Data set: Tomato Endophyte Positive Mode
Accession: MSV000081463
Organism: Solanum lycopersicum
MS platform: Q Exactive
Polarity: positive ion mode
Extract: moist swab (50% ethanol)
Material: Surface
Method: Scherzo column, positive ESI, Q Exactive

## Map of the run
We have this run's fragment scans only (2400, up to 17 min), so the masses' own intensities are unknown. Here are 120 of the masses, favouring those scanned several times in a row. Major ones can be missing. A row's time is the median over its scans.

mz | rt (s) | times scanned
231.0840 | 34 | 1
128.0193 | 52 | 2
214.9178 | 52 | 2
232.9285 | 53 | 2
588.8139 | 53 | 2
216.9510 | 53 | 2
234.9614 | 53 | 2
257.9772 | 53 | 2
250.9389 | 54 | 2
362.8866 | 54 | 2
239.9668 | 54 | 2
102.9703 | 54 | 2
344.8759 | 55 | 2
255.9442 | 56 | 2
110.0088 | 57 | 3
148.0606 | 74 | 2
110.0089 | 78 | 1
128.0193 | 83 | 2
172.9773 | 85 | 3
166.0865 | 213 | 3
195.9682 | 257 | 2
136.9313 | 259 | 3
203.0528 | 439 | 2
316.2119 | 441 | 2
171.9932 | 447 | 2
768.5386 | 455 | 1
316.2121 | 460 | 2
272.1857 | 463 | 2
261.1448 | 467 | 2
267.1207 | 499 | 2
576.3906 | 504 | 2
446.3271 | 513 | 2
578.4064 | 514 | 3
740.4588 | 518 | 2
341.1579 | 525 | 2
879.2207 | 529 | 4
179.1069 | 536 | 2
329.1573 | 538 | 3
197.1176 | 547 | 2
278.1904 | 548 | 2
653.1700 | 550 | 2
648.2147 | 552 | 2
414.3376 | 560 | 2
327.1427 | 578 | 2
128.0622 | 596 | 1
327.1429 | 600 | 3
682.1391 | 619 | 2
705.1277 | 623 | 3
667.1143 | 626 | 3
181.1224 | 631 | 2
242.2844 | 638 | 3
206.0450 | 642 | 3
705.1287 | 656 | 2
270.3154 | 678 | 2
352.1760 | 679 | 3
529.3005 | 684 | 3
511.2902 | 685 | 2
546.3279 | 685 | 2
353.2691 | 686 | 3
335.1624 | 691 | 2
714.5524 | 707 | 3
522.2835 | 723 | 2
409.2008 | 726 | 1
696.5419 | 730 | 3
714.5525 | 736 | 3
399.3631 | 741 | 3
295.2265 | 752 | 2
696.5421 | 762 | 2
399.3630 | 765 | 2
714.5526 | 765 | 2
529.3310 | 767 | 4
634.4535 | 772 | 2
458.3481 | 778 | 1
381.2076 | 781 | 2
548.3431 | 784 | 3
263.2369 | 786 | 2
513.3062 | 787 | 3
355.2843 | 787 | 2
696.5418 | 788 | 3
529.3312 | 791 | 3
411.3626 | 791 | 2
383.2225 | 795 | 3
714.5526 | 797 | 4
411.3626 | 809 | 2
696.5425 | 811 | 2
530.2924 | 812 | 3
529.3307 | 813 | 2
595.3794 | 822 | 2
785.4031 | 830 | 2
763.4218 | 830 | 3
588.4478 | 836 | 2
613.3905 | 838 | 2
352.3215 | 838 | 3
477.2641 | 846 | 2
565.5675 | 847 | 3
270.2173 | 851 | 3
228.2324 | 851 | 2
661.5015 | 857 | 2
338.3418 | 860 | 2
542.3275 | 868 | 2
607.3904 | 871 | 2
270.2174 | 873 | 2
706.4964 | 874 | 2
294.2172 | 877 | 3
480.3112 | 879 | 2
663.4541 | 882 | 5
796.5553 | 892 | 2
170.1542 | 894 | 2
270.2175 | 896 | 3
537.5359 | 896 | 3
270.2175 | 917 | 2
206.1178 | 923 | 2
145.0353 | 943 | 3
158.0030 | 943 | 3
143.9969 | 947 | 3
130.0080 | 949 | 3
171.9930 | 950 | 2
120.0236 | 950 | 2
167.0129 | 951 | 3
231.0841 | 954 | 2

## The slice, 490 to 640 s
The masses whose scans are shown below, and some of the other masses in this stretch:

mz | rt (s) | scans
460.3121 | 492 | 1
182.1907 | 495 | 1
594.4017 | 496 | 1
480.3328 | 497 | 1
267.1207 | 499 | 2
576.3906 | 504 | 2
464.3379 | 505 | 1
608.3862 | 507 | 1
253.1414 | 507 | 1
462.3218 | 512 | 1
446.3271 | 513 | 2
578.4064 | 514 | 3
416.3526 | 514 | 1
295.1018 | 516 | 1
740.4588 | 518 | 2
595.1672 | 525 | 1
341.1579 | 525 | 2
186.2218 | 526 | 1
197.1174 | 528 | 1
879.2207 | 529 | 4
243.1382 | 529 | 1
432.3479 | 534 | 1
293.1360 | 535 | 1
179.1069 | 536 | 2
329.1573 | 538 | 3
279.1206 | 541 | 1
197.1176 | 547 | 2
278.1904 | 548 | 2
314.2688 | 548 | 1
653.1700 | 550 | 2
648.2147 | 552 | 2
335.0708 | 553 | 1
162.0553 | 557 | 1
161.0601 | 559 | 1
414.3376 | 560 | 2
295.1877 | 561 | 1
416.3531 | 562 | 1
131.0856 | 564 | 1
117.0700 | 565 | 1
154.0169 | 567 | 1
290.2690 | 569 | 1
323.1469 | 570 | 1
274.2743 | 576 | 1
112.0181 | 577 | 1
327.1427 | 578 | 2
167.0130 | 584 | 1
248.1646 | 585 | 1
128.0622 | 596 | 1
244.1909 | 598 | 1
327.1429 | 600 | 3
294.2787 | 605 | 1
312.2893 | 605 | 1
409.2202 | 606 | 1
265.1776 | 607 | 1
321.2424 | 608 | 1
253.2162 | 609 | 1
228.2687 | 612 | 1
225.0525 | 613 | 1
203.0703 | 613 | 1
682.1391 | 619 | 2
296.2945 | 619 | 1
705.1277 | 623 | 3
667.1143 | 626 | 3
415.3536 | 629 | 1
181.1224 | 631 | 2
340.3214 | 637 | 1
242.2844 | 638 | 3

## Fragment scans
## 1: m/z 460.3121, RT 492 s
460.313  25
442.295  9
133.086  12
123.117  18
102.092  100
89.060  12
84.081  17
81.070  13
Ion formula probably C20H46NO10+. (p = 0.76) Likely class: Organooxygen compounds.

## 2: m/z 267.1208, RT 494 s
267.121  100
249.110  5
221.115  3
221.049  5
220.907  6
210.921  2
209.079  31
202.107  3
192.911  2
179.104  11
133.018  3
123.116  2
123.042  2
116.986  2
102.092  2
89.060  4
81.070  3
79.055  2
Ion C12H20NaO5+, likely [M+Na]+ of C12H20O5; structure open. (p = 0.93)

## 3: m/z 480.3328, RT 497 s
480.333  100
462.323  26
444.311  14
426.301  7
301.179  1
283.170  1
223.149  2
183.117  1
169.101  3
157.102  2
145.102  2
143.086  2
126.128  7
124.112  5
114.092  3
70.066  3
Ion C27H46NO6+, likely [M+H]+ of C27H45NO6; structure open. (p = 0.92) Likely class: Steroids and steroid derivatives.

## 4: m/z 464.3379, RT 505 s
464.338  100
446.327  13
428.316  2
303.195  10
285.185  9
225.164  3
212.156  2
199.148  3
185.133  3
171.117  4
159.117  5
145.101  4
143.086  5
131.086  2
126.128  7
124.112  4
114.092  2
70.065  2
Ion formula probably C27H46NO5+. (p = 0.77)

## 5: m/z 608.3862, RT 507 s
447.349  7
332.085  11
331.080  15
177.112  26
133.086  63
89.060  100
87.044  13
Formula C26H54O14, ion [M+NH4]+. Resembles HO-PEG13-OH (C(COCCO)OCCOCCOCCOCCOCCOCCOCCOCCOCCOCCOCCO) but not peak for peak; possibly an isomer.

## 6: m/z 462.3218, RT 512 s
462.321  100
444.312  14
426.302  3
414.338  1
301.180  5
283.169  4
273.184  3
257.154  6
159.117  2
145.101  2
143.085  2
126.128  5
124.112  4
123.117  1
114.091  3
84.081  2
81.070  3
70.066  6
Composition C27H44NO5+; not identified further. (p = 1.00)

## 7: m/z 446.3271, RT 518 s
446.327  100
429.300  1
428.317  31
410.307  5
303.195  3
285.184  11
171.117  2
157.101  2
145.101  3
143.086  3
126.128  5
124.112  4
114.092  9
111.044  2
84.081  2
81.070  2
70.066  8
Composition C27H44NO4+; not identified further. (p = 1.00)

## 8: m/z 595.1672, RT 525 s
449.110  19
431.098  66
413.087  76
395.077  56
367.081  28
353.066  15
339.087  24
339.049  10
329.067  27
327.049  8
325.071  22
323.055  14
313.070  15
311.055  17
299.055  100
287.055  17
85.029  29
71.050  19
Composition C27H31O15+; not identified further. (p = 1.00)

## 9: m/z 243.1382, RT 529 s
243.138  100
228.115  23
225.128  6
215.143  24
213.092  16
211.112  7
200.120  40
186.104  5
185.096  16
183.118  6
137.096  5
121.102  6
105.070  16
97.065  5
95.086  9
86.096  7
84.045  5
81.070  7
Level 4: C16H19O2+.

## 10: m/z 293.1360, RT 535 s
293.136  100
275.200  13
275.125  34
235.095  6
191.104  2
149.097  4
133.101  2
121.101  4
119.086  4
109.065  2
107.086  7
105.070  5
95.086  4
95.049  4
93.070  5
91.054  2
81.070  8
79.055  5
Neutral losses: H2O to 275.125. Ion formula probably C14H22NaO5+. (p = 0.79)

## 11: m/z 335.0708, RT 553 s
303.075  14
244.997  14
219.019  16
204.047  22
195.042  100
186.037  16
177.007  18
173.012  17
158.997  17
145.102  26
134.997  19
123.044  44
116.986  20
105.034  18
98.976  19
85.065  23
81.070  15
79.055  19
Fragments with one fitting formula: 145.102 C11H13+, 85.065 C5H9O+, 81.070 C6H9+, 79.055 C6H7+.

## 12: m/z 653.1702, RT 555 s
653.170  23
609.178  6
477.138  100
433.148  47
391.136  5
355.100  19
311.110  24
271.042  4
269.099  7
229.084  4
Neutral losses: C6H8O6 to 477.138. Ion formula probably C29H33O17+. A better scan would help confirm this. (p = 0.74)

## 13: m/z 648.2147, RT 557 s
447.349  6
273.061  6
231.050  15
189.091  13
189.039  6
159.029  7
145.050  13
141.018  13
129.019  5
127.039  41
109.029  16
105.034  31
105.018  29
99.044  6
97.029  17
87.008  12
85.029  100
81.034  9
Ion C27H38NO17+, likely [M+NH4]+ of C27H34O17; structure open. (p = 0.94)

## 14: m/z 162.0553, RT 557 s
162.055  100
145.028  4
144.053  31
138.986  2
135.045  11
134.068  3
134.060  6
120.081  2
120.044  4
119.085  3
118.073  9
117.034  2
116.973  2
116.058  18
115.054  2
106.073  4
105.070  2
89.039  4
Neutral losses: NH3 to 145.028, HCN to 135.045, CO to 134.060, C2H2O to 120.044. Ion formula probably C9H8NO2+.

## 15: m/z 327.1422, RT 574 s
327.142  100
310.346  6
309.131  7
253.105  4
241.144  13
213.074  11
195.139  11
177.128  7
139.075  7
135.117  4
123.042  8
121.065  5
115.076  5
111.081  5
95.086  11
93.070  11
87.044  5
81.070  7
Neutral losses: H2O to 309.131. Ion formula probably C16H23O7+. (p = 0.78)

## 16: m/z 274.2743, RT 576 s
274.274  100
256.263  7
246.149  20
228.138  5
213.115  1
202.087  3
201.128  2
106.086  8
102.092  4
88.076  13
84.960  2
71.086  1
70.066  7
Neutral losses: H2O to 256.263. Composition C16H36NO2+; not identified further. (p = 0.99)

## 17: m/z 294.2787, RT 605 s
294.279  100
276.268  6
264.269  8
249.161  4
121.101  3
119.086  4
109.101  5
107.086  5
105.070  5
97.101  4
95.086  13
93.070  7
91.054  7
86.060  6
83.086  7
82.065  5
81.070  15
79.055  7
Composition C19H36NO+; not identified further. (p = 0.94)

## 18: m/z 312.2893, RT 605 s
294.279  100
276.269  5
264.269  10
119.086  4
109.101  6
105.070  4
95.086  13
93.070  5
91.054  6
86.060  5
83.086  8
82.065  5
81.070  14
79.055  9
Neutral losses: H2O to 294.279. A weak lead: SPB 19:2;O2, C19H37NO2, [M+H]+. (p = 0.84)

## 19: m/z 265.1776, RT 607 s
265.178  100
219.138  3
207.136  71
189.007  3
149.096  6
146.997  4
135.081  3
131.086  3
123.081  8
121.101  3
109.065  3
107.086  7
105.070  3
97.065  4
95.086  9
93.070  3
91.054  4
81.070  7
Composition C14H26NaO3+; not identified further. (p = 0.94)

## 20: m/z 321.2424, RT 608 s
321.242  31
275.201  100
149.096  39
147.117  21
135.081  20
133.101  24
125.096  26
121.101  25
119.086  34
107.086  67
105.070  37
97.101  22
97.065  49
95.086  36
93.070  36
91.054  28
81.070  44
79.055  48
Neutral losses: C2H6O to 275.201. A weak lead: FA 18:4;O ethyl ester, C20H32O3, [M+H]+. (p = 0.69)

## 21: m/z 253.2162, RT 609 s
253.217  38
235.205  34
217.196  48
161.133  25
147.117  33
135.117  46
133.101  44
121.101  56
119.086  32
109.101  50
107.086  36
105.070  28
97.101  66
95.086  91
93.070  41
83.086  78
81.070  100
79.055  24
Composition C16H29O2+; not identified further. (p = 1.00)

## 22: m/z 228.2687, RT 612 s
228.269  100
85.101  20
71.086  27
Composition C15H34N+; not identified further. (p = 1.00) Likely class: Organonitrogen compounds.

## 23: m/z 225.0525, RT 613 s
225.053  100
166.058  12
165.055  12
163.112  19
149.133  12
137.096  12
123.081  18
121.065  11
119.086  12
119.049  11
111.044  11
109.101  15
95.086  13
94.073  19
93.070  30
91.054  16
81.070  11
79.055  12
Composition C12H10NaO3+; not identified further. Another ion of the same compound would help confirm this.

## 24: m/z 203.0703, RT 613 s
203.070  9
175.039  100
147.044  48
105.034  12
Composition C12H11O3+; not identified further. (p = 1.00)

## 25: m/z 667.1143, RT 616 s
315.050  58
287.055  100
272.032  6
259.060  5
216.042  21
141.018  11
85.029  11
Composition C28H27O19+; not identified further. (p = 0.99)

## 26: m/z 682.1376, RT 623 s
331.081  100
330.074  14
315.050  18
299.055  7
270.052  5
Tentative formulas, best first: C25H33NO19P+, score 0.24; C30H29NNaO16+, score 0.12.

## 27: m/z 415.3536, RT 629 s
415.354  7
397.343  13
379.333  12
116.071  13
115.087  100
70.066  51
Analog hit: 3-hydroxyhexadecanoyl ornithine | CCCCCCCCCCCCCC(O)CC(=O)NC(CCCN)C(=O)O | [M+H]+ | delta +28.0313 | +C2H4. Likely C23H46N2O4, observed as [M+H]+. The link is tentative.

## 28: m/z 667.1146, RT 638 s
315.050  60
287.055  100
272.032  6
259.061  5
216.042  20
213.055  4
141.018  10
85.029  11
Composition C28H27O19+; not identified further. (p = 0.99)

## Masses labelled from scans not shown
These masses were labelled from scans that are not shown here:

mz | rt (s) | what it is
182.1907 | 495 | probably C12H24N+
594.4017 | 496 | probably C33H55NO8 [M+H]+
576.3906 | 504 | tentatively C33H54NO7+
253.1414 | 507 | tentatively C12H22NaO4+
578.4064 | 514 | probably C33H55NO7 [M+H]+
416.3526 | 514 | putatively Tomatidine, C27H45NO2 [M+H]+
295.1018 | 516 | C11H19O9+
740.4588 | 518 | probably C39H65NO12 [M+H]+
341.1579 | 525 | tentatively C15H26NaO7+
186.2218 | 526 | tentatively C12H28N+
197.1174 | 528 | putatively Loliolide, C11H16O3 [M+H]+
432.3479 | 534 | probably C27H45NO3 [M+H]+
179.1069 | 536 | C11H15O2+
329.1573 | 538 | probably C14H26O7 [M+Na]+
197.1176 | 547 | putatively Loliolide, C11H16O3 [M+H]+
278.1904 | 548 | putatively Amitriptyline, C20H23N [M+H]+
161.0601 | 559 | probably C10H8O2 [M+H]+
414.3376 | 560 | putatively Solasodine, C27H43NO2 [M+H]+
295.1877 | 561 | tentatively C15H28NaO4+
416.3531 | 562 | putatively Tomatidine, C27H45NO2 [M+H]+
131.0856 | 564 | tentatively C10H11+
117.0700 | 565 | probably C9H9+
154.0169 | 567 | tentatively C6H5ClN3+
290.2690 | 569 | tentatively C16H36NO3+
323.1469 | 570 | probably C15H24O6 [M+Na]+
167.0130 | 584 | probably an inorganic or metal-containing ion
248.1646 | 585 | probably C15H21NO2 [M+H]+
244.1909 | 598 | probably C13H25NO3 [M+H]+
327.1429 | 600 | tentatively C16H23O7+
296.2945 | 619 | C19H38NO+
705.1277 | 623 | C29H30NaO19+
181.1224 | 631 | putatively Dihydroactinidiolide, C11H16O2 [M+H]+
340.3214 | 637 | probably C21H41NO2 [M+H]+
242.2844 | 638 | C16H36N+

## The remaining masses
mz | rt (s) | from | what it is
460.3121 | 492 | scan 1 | tentatively C20H46NO10+
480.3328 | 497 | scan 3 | probably C27H45NO6 [M+H]+
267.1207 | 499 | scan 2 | probably C12H20O5 [M+Na]+
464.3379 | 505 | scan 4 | tentatively C27H46NO5+
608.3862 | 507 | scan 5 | tentatively HO-PEG13-OH or an isomer, C26H54O14 [M+NH4]+, usually a lab contaminant
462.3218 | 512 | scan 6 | C27H44NO5+
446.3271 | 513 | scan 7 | C27H44NO4+
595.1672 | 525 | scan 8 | C27H31O15+
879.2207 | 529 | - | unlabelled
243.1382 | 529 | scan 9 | C16H19O2+
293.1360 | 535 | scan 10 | tentatively C14H22NaO5+
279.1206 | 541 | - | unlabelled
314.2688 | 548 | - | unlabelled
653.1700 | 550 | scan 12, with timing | tentatively C29H33O17+, though it may just be [M+Na]+ of the molecule that gives 648.2147 (C27H34O17)
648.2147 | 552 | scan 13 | probably C27H34O17 [M+NH4]+
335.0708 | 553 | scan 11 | unlabelled
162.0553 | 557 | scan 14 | tentatively C9H8NO2+
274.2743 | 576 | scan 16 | C16H36NO2+
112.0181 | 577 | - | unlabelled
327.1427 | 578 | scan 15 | tentatively C16H23O7+
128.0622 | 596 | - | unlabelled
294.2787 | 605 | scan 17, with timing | probably [M+H-H2O]+ of the molecule that gives 312.2893 (tentatively SPB 19:2;O2)
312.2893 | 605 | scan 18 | tentatively SPB 19:2;O2, C19H37NO2 [M+H]+
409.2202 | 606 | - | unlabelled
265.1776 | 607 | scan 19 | C14H26NaO3+
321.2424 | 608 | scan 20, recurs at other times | tentatively FA 18:4;O ethyl ester, C20H32O3 [M+H]+ (perhaps background, or a peak's tail)
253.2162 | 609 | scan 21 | C16H29O2+
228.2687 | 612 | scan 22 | C15H34N+
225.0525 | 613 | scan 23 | probably C12H10NaO3+
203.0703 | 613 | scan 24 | C12H11O3+
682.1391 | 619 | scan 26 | unlabelled
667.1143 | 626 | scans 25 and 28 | C28H27O19+
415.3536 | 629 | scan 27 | probably C23H46N2O4 [M+H]+

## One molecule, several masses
- At 605 s, 2 masses probably come from one molecule, tentatively SPB 19:2;O2 (C19H37NO2): 312.2893 [M+H]+ and 294.2787 [M+H-H2O]+.